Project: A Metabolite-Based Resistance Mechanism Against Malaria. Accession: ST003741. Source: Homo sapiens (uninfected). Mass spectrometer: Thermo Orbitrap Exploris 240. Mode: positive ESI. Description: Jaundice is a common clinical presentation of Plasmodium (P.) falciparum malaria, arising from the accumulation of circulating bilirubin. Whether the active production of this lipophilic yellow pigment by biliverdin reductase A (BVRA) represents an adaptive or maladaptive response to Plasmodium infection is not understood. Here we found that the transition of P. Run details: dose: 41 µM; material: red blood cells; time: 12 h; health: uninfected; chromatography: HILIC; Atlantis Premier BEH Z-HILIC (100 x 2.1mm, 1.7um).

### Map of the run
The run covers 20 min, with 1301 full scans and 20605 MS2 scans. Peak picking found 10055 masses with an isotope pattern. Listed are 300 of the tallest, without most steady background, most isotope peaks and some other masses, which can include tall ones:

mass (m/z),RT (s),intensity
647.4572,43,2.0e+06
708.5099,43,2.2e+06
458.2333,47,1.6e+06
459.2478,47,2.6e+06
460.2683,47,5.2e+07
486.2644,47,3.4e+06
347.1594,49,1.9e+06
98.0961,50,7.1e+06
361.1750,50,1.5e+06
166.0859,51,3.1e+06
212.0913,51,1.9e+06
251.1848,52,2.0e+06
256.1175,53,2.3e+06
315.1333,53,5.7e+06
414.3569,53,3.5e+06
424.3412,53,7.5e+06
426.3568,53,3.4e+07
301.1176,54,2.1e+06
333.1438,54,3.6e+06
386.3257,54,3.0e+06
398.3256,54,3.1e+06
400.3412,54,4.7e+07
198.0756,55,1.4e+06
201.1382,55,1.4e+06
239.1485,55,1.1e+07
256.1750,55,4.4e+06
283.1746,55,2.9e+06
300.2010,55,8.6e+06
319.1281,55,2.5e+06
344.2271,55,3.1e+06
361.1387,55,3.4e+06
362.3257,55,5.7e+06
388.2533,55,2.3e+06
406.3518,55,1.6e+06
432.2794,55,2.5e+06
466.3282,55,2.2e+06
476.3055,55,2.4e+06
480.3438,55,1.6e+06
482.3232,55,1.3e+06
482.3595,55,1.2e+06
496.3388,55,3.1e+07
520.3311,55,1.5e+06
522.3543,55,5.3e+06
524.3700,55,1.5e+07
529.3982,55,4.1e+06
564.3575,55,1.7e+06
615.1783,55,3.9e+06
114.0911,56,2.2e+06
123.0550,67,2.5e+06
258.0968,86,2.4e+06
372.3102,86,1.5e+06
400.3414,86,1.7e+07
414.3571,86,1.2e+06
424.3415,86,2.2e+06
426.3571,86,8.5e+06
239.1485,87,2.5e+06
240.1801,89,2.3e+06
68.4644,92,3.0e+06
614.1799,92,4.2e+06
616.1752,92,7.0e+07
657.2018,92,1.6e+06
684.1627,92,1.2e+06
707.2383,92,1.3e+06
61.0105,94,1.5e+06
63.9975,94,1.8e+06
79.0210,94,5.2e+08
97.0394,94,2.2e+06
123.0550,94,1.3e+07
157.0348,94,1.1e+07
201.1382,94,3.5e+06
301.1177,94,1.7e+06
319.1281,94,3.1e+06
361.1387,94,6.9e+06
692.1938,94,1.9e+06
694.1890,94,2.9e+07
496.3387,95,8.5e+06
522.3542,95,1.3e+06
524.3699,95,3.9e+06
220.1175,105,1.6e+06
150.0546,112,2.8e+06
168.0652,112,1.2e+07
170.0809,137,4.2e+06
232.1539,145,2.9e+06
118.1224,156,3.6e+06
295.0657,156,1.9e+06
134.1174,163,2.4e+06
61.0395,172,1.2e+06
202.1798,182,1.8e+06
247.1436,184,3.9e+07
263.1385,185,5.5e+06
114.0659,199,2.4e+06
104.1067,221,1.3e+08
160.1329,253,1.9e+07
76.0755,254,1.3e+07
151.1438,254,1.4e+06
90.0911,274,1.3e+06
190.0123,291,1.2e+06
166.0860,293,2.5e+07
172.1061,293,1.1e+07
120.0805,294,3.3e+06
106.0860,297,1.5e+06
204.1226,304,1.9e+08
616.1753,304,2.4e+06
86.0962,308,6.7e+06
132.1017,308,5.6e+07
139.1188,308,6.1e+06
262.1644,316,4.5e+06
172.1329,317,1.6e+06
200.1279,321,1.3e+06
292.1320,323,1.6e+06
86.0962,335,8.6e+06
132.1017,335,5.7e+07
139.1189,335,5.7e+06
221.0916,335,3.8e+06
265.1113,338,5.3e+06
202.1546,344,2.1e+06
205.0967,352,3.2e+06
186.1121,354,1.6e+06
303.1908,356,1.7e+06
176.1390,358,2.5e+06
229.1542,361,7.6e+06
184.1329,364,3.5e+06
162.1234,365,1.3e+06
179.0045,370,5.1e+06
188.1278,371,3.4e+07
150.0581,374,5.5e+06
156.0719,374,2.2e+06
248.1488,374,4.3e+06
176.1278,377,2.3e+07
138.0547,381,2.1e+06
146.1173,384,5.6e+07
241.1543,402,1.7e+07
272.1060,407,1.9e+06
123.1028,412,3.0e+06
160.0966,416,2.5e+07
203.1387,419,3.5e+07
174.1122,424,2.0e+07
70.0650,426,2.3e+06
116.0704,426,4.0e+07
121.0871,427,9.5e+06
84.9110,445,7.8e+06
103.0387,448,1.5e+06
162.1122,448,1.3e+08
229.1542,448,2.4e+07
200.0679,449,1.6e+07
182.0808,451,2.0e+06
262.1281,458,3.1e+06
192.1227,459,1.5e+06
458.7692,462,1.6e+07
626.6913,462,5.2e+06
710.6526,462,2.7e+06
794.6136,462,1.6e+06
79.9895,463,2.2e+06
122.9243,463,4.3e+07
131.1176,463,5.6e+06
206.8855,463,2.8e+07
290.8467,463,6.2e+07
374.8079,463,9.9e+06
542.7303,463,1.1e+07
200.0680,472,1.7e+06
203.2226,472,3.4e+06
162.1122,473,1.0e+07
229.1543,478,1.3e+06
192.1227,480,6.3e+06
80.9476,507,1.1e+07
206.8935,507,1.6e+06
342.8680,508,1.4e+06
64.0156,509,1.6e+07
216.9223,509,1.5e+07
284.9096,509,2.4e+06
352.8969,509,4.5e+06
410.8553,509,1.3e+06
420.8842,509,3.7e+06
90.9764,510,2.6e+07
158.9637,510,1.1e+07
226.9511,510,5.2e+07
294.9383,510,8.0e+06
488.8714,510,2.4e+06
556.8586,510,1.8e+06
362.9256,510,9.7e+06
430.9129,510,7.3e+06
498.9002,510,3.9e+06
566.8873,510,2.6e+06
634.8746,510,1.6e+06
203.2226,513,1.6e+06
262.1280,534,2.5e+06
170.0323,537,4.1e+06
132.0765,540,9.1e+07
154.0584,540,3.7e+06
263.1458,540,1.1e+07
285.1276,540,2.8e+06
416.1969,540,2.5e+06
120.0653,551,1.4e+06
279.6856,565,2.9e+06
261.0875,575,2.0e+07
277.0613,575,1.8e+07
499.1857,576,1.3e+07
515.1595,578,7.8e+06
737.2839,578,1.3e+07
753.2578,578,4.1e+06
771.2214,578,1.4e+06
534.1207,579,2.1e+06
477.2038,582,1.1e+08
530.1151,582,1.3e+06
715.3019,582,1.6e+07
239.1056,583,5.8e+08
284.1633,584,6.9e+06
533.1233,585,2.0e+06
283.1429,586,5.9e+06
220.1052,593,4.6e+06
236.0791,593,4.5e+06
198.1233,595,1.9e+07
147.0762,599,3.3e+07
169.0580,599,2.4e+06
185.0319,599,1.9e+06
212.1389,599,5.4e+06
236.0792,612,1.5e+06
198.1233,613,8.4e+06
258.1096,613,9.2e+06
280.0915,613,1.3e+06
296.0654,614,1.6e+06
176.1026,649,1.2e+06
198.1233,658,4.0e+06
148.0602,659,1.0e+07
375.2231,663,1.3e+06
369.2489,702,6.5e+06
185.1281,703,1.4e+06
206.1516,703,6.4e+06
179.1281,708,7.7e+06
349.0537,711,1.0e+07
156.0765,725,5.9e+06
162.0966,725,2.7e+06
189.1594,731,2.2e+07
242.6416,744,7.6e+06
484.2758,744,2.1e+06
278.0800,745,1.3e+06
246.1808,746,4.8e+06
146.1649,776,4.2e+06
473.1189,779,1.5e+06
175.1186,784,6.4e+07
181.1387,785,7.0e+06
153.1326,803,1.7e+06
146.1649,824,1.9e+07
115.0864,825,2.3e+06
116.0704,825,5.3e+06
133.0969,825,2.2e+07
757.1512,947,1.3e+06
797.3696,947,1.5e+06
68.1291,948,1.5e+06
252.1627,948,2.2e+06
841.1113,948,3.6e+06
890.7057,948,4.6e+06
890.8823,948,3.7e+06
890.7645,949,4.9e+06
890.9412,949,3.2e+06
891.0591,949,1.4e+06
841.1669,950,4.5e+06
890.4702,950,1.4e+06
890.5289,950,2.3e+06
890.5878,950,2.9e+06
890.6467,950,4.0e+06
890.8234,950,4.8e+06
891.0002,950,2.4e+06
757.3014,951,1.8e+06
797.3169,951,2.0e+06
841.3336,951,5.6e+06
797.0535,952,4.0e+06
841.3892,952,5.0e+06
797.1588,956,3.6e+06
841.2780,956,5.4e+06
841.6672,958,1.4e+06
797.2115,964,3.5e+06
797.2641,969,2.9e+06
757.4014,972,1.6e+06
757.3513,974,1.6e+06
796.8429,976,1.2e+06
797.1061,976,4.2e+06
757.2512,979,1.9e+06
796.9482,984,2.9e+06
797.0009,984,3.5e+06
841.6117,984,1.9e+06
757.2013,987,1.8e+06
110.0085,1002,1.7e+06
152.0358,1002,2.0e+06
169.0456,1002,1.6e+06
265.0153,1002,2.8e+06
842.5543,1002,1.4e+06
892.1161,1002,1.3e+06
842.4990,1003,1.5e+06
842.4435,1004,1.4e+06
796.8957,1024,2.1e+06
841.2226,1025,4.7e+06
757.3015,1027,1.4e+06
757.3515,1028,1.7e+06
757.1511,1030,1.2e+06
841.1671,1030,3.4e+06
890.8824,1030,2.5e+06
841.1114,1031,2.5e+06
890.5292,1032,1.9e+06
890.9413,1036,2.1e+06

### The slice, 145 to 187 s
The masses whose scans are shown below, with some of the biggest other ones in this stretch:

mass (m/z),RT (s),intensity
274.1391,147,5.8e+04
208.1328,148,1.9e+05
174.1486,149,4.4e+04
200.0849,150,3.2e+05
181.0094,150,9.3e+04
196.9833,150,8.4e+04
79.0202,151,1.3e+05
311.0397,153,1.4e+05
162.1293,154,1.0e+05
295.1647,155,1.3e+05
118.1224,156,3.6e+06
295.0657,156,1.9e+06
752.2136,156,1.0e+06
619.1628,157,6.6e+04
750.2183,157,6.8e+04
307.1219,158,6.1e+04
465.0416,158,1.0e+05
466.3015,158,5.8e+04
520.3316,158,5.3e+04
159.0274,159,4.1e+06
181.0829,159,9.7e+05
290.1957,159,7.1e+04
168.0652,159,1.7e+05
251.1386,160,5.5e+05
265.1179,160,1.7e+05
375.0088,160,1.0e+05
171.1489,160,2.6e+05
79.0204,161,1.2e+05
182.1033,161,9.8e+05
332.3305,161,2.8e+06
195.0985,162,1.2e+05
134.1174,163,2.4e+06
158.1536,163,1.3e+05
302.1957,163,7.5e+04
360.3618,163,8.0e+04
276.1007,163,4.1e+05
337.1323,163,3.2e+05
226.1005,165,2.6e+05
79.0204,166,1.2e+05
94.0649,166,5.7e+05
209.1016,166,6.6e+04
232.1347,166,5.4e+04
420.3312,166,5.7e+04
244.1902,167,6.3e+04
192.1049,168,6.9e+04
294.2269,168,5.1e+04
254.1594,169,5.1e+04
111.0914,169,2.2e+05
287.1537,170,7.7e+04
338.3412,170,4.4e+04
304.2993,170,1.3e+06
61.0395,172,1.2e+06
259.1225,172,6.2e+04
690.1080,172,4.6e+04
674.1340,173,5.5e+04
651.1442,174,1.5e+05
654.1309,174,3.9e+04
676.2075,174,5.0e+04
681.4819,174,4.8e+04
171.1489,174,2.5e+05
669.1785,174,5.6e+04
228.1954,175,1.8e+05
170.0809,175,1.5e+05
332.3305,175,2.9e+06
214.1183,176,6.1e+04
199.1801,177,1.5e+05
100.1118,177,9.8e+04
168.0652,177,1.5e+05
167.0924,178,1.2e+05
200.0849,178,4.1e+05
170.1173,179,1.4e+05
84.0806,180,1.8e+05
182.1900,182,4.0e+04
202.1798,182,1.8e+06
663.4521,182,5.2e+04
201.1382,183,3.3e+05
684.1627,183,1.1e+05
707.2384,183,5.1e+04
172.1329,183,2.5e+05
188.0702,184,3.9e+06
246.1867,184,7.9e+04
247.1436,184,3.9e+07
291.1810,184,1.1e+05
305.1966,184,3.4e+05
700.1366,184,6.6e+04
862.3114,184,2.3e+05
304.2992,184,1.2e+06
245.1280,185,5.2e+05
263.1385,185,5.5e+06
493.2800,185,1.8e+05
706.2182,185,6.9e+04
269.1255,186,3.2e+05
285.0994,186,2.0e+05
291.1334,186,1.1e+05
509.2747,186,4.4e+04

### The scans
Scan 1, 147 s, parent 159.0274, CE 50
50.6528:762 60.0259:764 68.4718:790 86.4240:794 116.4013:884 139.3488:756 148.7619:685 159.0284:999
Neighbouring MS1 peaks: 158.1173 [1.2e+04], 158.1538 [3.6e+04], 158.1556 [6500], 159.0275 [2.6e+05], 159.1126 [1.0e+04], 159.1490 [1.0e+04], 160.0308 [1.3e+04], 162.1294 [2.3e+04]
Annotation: Composition C5H4N4NaO+; not identified further. Another ion of the same compound would help confirm this. Some main peaks are unassigned, so the spectrum may be mixed.

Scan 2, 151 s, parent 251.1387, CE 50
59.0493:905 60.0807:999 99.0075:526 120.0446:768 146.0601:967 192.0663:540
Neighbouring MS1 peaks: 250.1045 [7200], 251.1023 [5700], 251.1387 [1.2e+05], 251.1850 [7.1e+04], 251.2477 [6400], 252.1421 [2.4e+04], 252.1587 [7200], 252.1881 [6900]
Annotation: Tentative composition C13H19N2O3+.
Peak formulas, by exact mass: 59.0493 C3H7O+; 60.0807 C3H10N+; 99.0075 C4H3O3+; 120.0446 C7H6NO+; 146.0601 C9H8NO+

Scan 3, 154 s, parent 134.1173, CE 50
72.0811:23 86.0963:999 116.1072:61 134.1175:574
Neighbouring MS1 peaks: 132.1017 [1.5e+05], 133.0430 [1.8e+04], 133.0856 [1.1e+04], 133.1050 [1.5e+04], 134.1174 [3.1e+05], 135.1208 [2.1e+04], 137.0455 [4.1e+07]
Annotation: Composition C6H16NO2+; not identified further.
Peak formulas, by exact mass: 86.0963 C5H12N+; 116.1072 C6H14NO+; 134.1175 C6H16NO2+ (precursor)

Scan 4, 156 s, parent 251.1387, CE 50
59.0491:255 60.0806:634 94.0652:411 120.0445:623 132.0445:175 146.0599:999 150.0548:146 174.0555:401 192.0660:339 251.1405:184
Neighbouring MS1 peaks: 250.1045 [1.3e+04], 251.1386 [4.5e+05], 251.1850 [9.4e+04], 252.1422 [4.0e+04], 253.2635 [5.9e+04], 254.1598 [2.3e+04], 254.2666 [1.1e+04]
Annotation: Composition C13H19N2O3+; not identified further.
Peak formulas, by exact mass: 59.0491 C3H7O+; 60.0806 C3H10N+; 94.0652 C6H8N+; 120.0445 C7H6NO+; 132.0445 C8H6NO+; 146.0599 C9H8NO+; 150.0548 C8H8NO2+; 174.0555 C10H8NO2+; 192.0660 C10H10NO3+; 251.1405 C13H19N2O3+ (precursor)

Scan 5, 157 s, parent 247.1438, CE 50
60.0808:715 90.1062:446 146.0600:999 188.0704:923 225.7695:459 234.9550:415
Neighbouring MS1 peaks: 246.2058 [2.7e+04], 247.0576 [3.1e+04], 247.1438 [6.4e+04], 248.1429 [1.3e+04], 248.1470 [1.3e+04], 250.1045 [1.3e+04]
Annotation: Composition C14H19N2O2+; not identified further.
Peak formulas, by exact mass: 60.0808 C3H10N+; 146.0600 C9H8NO+; 188.0704 C11H10NO2+

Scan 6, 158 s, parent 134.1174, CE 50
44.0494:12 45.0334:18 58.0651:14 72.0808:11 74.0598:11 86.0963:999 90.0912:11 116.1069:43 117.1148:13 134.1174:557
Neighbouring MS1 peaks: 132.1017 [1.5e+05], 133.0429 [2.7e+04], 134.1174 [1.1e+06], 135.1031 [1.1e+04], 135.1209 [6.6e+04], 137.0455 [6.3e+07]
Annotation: Composition C6H16NO2+; not identified further. Class: Organonitrogen compounds.
Peak formulas, by exact mass: 86.0963 C5H12N+; 116.1069 C6H14NO+; 134.1174 C6H16NO2+ (precursor)

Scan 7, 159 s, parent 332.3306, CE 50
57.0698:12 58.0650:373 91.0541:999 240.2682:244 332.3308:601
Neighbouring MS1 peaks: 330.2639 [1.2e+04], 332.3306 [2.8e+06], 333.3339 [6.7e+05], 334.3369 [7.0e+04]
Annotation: Benzyl-dimethyl-tetradecylammonium, CCCCCCCCCCCCCC[N+](C)(C)Cc1ccccc1 or a close isomer (C23H42N, [M]+).
Peak formulas, by exact mass: 58.0650 C3H8N+; 91.0541 C7H7+; 240.2682 C16H34N+; 332.3308 C23H42N+ (precursor)

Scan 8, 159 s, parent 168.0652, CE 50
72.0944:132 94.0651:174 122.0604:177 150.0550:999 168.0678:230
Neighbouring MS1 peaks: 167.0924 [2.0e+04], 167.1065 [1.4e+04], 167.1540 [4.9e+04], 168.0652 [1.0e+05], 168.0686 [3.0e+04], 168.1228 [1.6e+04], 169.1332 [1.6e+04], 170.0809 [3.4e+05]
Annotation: Likely formula C8H9NO3 ([M+H]+, ion C8H10NO3+). Class: Pyridines and derivatives.
Structure candidates for C8H9NO3 [M+H]+, most likely first: Pyridoxal, Cc1ncc(CO)c(C=O)c1O (0.15); something else (0.85)
Peak formulas, by exact mass: 94.0651 C6H8N+; 122.0604 C7H8NO+; 150.0550 C8H8NO2+

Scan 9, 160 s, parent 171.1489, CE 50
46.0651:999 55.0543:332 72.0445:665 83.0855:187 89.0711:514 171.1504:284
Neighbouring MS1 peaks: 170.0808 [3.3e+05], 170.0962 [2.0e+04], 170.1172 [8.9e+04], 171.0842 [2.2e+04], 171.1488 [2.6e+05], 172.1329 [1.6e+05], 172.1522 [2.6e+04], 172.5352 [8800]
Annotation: Best structure, with high confidence: 3-Cyclohexyl-1,1-dimethylurea, CN(C)C(=O)NC1CCCCC1 (C9H18N2O, [M+H]+).
Structure candidates for C9H18N2O [M+H]+, most likely first: 3-Cyclohexyl-1,1-dimethylurea, CN(C)C(=O)NC1CCCCC1 (0.92); something else (0.08)
Peak formulas, by exact mass: 46.0651 C2H8N+; 55.0543 C4H7+; 72.0445 C3H6NO+; 83.0855 C6H11+; 89.0711 C3H9N2O+; 171.1504 C9H19N2O+ (precursor)

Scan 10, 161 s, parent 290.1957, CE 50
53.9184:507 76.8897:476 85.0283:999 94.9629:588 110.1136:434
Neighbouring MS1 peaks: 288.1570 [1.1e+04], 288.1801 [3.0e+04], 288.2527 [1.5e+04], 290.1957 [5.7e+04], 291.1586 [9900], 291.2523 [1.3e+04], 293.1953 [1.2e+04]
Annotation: Tentative composition C14H28NO5+. Some main peaks are unassigned, so the spectrum may be mixed.

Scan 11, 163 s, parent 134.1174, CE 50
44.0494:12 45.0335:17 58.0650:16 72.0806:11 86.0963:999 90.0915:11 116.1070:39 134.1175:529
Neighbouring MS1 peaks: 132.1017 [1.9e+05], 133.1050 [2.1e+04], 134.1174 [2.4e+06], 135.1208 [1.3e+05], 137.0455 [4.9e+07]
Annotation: Composition C6H16NO2+; not identified further.
Peak formulas, by exact mass: 86.0963 C5H12N+; 134.1175 C6H16NO2+ (precursor)

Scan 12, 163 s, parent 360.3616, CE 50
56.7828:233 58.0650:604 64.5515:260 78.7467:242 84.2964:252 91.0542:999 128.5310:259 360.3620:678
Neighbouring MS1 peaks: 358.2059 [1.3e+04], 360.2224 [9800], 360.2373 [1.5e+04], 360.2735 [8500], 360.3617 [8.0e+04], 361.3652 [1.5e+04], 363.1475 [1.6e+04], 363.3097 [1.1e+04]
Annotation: Likely Cetalkonium, CCCCCCCCCCCCCCCC[N+](C)(C)Cc1ccccc1 or a close isomer (C25H46N, [M]+). This scan alone may not settle the call.
Structure candidates for C25H46N [M]+, most likely first: Cetalkonium, CCCCCCCCCCCCCCCC[N+](C)(C)Cc1ccccc1 (0.44); something else (0.56)
Peak formulas, by exact mass: 58.0650 C3H8N+; 91.0542 C7H7+; 360.3620 C25H46N+ (precursor)

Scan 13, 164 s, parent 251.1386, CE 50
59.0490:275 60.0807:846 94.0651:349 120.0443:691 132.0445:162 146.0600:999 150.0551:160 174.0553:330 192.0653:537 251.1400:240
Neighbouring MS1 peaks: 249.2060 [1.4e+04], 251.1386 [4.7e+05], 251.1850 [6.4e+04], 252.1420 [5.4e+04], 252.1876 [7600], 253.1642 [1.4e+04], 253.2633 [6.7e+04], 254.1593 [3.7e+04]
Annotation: Composition C13H19N2O3+; not identified further.
Peak formulas, by exact mass: 59.0490 C3H7O+; 60.0807 C3H10N+; 94.0651 C6H8N+; 120.0443 C7H6NO+; 132.0445 C8H6NO+; 146.0600 C9H8NO+; 150.0551 C8H8NO2+; 174.0553 C10H8NO2+; 192.0653 C10H10NO3+; 251.1400 C13H19N2O3+ (precursor)

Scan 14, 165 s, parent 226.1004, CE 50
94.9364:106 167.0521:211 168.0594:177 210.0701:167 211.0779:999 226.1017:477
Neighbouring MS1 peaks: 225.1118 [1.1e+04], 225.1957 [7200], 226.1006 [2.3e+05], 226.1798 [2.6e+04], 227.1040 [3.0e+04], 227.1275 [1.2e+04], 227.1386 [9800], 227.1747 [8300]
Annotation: Likely formula C10H15N3OS ([M+H]+, ion C10H16N3OS+).
Peak formulas, by exact mass: 167.0521 C9H11OS+; 168.0594 C7H10N3S+; 210.0701 C9H12N3OS+; 211.0779 C9H13N3OS+•; 226.1017 C10H16N3OS+ (precursor)

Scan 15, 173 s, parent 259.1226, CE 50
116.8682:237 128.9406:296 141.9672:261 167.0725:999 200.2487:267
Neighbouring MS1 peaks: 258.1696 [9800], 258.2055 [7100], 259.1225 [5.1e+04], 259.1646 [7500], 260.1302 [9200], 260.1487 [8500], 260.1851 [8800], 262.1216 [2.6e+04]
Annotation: Ranked ion formulas (unconfirmed): C18H15N2+ 0.26. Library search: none.

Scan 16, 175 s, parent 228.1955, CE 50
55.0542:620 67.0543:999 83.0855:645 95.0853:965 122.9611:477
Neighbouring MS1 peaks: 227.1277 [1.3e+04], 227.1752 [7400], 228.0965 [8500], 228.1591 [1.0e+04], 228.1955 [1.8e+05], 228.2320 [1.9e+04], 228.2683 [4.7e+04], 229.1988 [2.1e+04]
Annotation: Composition C13H26NO2+; not identified further.
Peak formulas, by exact mass: 55.0542 C4H7+; 67.0543 C5H7+; 83.0855 C6H11+; 95.0853 C7H11+

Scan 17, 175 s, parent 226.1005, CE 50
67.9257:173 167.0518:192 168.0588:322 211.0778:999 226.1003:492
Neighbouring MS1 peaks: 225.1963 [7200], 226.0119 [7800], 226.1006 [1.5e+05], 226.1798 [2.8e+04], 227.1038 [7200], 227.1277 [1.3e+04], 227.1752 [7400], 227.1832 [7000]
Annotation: Likely formula C10H15N3OS ([M+H]+, ion C10H16N3OS+).
Peak formulas, by exact mass: 167.0518 C9H11OS+; 168.0588 C7H10N3S+; 211.0778 C9H13N3OS+•; 226.1003 C10H16N3OS+ (precursor)

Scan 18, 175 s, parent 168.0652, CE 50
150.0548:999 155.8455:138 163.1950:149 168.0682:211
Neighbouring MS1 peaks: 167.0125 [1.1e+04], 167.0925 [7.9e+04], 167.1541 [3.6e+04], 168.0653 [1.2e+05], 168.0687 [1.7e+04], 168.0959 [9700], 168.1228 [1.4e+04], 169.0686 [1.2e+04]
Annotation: Likely formula C8H9NO3 ([M+H]+, ion C8H10NO3+).
Peak formulas, by exact mass: 150.0548 C8H8NO2+

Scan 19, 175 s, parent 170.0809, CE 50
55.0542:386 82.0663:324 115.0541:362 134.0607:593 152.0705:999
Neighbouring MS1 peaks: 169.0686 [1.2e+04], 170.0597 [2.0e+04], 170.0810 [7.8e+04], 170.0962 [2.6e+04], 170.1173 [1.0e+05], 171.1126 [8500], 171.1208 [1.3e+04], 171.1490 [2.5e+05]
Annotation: Likely formula C8H11NO3 ([M+H]+, ion C8H12NO3+).
Structure candidates for C8H11NO3 [M+H]+, most likely first: pyridoxine, Cc1ncc(CO)c(CO)c1O (0.49); something else (0.51)
Peak formulas, by exact mass: 55.0542 C4H7+; 134.0607 C8H8NO+; 152.0705 C8H10NO2+

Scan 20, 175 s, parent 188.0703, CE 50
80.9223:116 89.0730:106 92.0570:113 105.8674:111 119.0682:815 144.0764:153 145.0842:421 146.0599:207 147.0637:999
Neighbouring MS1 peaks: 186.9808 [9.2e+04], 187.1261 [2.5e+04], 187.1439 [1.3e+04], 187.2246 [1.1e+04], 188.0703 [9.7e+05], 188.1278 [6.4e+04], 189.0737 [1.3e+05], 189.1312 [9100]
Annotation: Composition C11H10NO2+; not identified further. Some main peaks are unassigned, so the spectrum may be mixed.

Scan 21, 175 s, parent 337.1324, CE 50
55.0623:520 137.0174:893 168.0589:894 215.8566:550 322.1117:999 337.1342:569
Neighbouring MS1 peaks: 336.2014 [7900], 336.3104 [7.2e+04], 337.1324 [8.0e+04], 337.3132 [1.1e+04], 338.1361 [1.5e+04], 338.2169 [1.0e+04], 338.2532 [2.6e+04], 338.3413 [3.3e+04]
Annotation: Tentative composition C15H21N4O3S+. This scan alone may not settle the call.

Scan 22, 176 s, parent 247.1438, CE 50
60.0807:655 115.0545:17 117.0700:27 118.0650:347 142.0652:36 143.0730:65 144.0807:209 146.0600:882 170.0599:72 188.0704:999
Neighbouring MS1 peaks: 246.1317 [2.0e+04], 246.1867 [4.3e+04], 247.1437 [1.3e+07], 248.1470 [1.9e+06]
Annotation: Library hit: Hypaphorine; C14H18N2O2; [M+H]+; C[N+](C)(C)C(Cc1c[nH]c2ccccc12)C(=O)[O-].
Peak formulas, by exact mass: 60.0807 C3H10N+ protonated trimethylamine; 115.0545 C9H7+; 117.0700 C9H9+; 118.0650 C8H8N+; 142.0652 C10H8N+; 144.0807 C10H10N+; 146.0600 C9H8NO+; 170.0599 C11H8NO+; 188.0704 C11H10NO2+

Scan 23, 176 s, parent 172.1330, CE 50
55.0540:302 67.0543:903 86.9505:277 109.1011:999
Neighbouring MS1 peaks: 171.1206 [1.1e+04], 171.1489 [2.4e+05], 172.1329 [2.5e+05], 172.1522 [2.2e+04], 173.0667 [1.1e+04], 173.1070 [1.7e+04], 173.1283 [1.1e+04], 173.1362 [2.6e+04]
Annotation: Composition C9H18NO2+; not identified further.
Peak formulas, by exact mass: 55.0540 C4H7+; 67.0543 C5H7+; 109.1011 C8H13+

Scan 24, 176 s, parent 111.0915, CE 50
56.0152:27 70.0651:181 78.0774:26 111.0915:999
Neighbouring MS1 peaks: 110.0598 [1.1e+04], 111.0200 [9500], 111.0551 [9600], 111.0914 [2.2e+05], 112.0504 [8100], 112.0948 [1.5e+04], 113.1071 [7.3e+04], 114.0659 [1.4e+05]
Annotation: Composition C6H11N2+; not identified further.
Peak formulas, by exact mass: 70.0651 C4H8N+; 111.0915 C6H11N2+ (precursor)

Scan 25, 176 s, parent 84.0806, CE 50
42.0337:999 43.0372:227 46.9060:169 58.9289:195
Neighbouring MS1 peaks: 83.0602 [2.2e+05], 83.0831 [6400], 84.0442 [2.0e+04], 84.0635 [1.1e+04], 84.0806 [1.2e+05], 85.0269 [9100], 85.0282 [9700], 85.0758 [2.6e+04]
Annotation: Composition C5H10N+; not identified further. Possibly formed in the source.
Peak formulas, by exact mass: 42.0337 C2H4N+

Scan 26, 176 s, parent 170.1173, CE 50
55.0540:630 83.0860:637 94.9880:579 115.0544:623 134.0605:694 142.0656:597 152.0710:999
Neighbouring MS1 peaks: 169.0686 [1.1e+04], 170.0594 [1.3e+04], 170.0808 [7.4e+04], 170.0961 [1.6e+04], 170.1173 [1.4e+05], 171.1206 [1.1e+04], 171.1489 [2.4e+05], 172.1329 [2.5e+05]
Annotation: Composition C9H16NO2+; not identified further. This scan alone may not settle the call. Some main peaks are unassigned, so the spectrum may be mixed.

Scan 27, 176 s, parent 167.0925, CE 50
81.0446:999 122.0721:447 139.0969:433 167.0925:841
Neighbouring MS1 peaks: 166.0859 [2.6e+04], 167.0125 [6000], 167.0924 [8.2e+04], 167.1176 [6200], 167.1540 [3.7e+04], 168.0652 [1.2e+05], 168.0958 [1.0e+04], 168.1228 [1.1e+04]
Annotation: Tentatively 4-amino-5-formamidomethyl-2-methylpyrimidine, Cc1ncc(CNC=O)c(N)n1 (C7H10N4O, [M+H]+). Class: Diazines.
Structure candidates for C7H10N4O [M+H]+, most likely first: 4-amino-5-formamidomethyl-2-methylpyrimidine, Cc1ncc(CNC=O)c(N)n1 (0.66); something else (0.34)
Peak formulas, by exact mass: 81.0446 C4H5N2+; 122.0721 C6H8N3+; 139.0969 C6H11N4+; 167.0925 C7H11N4O+ (precursor)

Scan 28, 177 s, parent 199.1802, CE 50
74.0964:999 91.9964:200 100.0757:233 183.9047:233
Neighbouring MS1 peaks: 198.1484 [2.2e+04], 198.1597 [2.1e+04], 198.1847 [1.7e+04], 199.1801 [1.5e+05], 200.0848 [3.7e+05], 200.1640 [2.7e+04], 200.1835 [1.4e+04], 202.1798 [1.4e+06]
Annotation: Likely formula C11H22N2O ([M+H]+, ion C11H23N2O+).
Structure candidates for C11H22N2O [M+H]+, most likely first: 3-cyclohexyl-1,1-diethylurea, CCN(CC)C(=O)NC1CCCCC1 (0.37); something else (0.63)
Peak formulas, by exact mass: 74.0964 C4H12N+; 100.0757 C5H10NO+

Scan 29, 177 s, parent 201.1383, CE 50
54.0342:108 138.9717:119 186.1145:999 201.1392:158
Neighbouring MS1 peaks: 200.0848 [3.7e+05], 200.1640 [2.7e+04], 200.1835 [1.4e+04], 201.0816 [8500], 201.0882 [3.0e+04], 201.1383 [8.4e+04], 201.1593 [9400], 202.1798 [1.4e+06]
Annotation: Composition C13H17N2+; not identified further.
Peak formulas, by exact mass: 54.0342 C3H4N+; 186.1145 C12H14N2+•; 201.1392 C13H17N2+ (precursor)

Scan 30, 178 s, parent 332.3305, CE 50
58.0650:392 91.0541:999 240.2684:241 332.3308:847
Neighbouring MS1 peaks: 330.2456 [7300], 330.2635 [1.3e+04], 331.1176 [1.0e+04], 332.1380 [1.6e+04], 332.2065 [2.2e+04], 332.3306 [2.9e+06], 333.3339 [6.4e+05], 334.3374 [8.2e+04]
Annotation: Benzyl-dimethyl-tetradecylammonium, CCCCCCCCCCCCCC[N+](C)(C)Cc1ccccc1 or a close isomer (C23H42N, [M]+). Class: Benzene and substituted derivatives.
Peak formulas, by exact mass: 58.0650 C3H8N+; 91.0541 C7H7+; 240.2684 C16H34N+; 332.3308 C23H42N+ (precursor)

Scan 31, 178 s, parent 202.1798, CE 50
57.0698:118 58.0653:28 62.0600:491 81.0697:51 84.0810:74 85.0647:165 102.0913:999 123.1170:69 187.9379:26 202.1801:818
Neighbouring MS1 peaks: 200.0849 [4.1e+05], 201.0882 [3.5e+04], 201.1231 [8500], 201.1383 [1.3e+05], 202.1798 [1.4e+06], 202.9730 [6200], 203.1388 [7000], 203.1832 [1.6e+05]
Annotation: Putatively 4-Hydroxy-1-(2-hydroxyethyl)-2,2,6,6-tetramethylpiperidine (C11H23NO2, [M+H]+): CC1(C)CC(O)CC(C)(C)N1CCO.
Peak formulas, by exact mass: 57.0698 C4H9+; 58.0653 C3H8N+; 62.0600 C2H8NO+; 81.0697 C6H9+; 84.0810 C5H10N+ tetrahydropyridinium (piperidine type); 85.0647 C5H9O+; 102.0913 C5H12NO+; 123.1170 C9H15+; 202.1801 C11H24NO2+ (precursor)

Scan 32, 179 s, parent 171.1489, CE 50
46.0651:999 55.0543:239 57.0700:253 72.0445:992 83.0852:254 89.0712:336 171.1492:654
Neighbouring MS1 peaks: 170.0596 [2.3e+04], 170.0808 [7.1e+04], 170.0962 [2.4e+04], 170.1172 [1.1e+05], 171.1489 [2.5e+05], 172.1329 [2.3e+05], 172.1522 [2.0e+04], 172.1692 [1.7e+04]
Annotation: Best structure, with high confidence: 3-Cyclohexyl-1,1-dimethylurea, CN(C)C(=O)NC1CCCCC1 (C9H18N2O, [M+H]+). Class: Organic carbonic acids and derivatives.
Structure candidates for C9H18N2O [M+H]+, most likely first: 3-Cyclohexyl-1,1-dimethylurea, CN(C)C(=O)NC1CCCCC1 (0.92); something else (0.08)
Peak formulas, by exact mass: 46.0651 C2H8N+; 55.0543 C4H7+; 57.0700 C4H9+; 72.0445 C3H6NO+; 83.0852 C6H11+; 89.0712 C3H9N2O+; 171.1492 C9H19N2O+ (precursor)

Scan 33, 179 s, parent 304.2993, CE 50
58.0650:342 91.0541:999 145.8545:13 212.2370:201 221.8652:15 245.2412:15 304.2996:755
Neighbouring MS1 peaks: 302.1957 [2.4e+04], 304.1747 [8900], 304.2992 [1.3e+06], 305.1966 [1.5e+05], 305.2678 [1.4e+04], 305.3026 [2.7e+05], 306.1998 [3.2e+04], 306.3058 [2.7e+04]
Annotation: Composition C21H38N+; not identified further. Class: Benzene and substituted derivatives.
Peak formulas, by exact mass: 58.0650 C3H8N+; 91.0541 C7H7+; 212.2370 C14H30N+; 304.2996 C21H38N+ (precursor)

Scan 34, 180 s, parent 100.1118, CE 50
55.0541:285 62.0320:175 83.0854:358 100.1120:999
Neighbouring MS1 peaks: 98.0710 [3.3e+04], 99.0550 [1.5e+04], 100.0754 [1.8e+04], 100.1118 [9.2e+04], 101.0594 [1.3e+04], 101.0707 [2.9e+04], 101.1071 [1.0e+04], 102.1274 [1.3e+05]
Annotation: Composition C6H14N+; not identified further.
Peak formulas, by exact mass: 55.0541 C4H7+; 83.0854 C6H11+; 100.1120 C6H14N+ (precursor)

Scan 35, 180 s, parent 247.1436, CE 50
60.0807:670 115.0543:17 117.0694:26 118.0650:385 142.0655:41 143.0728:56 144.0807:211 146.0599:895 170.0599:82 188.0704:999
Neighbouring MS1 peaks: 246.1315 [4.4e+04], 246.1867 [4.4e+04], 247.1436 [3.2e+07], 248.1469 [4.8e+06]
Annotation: C14H18N2O2, seen as [M+H]+. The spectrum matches Hypaphorine, O=C([O-])C(Cc1c[nH]c2ccccc12)[N+](C)(C)C (MSI level 2).
Peak formulas, by exact mass: 60.0807 C3H10N+ protonated trimethylamine; 115.0543 C9H7+; 117.0694 C9H9+; 118.0650 C8H8N+; 142.0655 C10H8N+; 144.0807 C10H10N+; 146.0599 C9H8NO+; 170.0599 C11H8NO+; 188.0704 C11H10NO2+

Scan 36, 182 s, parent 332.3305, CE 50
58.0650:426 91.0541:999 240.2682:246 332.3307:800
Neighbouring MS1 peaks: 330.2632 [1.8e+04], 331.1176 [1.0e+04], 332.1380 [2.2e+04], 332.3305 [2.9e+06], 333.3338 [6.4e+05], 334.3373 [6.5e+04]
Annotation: Benzyl-dimethyl-tetradecylammonium, CCCCCCCCCCCCCC[N+](C)(C)Cc1ccccc1 or a close isomer (C23H42N, [M]+).
Peak formulas, by exact mass: 58.0650 C3H8N+; 91.0541 C7H7+; 240.2682 C16H34N+; 332.3307 C23H42N+ (precursor)

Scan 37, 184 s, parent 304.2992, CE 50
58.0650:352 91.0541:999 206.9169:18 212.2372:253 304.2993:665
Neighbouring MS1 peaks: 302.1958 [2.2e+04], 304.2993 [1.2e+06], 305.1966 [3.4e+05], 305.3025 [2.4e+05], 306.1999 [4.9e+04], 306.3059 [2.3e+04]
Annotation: Benzododecinium, CCCCCCCCCCCC[N+](C)(C)Cc1ccccc1 or a close isomer (C21H38N, [M]+). Class: Benzene and substituted derivatives.
Peak formulas, by exact mass: 58.0650 C3H8N+; 91.0541 C7H7+; 212.2372 C14H30N+; 304.2993 C21H38N+ (precursor)

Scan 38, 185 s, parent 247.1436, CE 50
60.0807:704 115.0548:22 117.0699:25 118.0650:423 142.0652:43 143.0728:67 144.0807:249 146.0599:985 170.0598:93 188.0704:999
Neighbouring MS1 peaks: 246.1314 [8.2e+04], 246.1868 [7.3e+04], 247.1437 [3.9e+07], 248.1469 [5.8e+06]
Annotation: Neutral formula C14H18N2O2 ([M+H]+); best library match Hypaphorine, SMILES C[N+](C)(C)C(Cc1c[nH]c2ccccc12)C(=O)[O-].
Peak formulas, by exact mass: 60.0807 C3H10N+ protonated trimethylamine; 115.0548 C9H7+; 117.0699 C9H9+; 118.0650 C8H8N+; 142.0652 C10H8N+; 144.0807 C10H10N+; 146.0599 C9H8NO+; 170.0598 C11H8NO+; 188.0704 C11H10NO2+

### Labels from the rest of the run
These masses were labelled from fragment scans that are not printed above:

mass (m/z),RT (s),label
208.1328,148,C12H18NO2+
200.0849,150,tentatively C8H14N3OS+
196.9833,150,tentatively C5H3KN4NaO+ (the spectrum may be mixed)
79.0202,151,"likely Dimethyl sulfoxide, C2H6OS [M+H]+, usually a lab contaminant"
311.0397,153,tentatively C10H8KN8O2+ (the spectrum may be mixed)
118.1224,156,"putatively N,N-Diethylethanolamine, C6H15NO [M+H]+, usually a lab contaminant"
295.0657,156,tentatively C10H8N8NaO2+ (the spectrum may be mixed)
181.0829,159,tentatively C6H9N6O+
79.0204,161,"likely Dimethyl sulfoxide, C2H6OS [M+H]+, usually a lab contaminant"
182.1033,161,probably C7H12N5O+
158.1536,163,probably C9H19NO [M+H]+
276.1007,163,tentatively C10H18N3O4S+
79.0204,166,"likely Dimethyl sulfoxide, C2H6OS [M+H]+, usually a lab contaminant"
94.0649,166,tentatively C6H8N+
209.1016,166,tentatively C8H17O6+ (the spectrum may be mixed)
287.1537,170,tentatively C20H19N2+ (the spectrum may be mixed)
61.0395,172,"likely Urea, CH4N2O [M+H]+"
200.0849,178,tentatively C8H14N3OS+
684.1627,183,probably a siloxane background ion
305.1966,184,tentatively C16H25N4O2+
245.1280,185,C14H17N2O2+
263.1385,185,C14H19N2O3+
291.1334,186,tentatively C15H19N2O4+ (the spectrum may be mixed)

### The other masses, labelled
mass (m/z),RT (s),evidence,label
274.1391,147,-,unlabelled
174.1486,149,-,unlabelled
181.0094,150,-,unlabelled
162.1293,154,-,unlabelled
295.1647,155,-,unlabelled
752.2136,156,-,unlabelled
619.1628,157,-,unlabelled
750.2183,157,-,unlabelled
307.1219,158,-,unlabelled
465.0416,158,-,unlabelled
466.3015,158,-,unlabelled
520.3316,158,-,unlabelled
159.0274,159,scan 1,probably C5H4N4NaO+ (the spectrum may be mixed)
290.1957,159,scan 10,tentatively C14H28NO5+ (the spectrum may be mixed)
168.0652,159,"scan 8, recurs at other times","probably C8H9NO3 [M+H]+ (perhaps background, or a peak's tail)"
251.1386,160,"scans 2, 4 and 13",tentatively C13H19N2O3+
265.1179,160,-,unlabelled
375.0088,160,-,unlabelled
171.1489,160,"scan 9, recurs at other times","3-Cyclohexyl-1,1-dimethylurea, C9H18N2O [M+H]+ (perhaps background, or a peak's tail)"
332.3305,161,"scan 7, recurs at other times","Benzyl-dimethyl-tetradecylammonium or an isomer, C23H42N [M]+, usually a lab contaminant (perhaps background, or a peak's tail)"
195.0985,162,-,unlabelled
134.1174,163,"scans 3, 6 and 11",C6H16NO2+
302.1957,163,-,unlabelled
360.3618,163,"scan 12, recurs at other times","likely Cetalkonium or an isomer, C25H46N [M]+, usually a lab contaminant (perhaps background, or a peak's tail)"
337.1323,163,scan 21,tentatively C15H21N4O3S+
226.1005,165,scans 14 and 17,probably C10H15N3OS [M+H]+
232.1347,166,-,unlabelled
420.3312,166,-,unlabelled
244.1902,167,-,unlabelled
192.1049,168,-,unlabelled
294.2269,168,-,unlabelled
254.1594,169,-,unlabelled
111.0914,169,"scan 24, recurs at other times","C6H11N2+ (perhaps background, or a peak's tail)"
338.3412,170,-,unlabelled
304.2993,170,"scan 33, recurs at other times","C21H38N+ (perhaps background, or a peak's tail)"
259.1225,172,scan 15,unlabelled
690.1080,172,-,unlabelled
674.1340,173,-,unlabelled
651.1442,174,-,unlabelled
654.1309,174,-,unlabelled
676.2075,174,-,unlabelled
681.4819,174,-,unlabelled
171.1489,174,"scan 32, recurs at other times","3-Cyclohexyl-1,1-dimethylurea, C9H18N2O [M+H]+ (perhaps background, or a peak's tail)"
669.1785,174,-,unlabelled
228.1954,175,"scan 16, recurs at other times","C13H26NO2+ (perhaps background, or a peak's tail)"
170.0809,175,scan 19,probably C8H11NO3 [M+H]+
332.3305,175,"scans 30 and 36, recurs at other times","Benzyl-dimethyl-tetradecylammonium or an isomer, C23H42N [M]+, usually a lab contaminant (perhaps background, or a peak's tail)"
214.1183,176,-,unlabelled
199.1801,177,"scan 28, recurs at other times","probably C11H22N2O [M+H]+ (perhaps background, or a peak's tail)"
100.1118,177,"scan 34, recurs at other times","C6H14N+ (perhaps background, or a peak's tail)"
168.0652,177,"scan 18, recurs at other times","probably C8H9NO3 [M+H]+ (perhaps background, or a peak's tail)"
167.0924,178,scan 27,"tentatively 4-amino-5-formamidomethyl-2-methylpyrimidine, C7H10N4O [M+H]+"
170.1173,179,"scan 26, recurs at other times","probably C9H16NO2+ (the spectrum may be mixed) (perhaps background, or a peak's tail)"
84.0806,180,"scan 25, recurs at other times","C5H10N+ (perhaps background, or a peak's tail)"
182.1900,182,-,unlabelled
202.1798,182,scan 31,"putatively 4-Hydroxy-1-(2-hydroxyethyl)-2,2,6,6-tetramethylpiperidine, C11H23NO2 [M+H]+, usually a lab contaminant"
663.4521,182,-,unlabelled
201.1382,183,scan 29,C13H17N2+
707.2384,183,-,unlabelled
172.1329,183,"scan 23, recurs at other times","C9H18NO2+ (perhaps background, or a peak's tail)"
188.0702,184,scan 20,probably C11H10NO2+ (the spectrum may be mixed)
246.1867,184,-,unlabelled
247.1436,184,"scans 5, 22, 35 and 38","putatively Hypaphorine, C14H18N2O2 [M+H]+"
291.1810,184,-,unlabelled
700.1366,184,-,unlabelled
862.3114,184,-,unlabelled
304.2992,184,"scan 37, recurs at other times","Benzododecinium or an isomer, C21H38N [M]+, usually a lab contaminant (perhaps background, or a peak's tail)"
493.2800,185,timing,probably [2M+H]+ of the molecule that gives 247.1436 (putatively Hypaphorine)
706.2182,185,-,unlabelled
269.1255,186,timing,probably [M+Na]+ of the molecule that gives 247.1436 (putatively Hypaphorine)
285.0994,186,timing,probably [M+K]+ of the molecule that gives 247.1436 (putatively Hypaphorine)
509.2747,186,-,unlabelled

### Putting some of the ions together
- At 184 s, 4 masses probably come from one molecule, putatively Hypaphorine (C14H18N2O2): 247.1436 [M+H]+, 269.1255 [M+Na]+, 285.0994 [M+K]+ and 493.2800 [2M+H]+.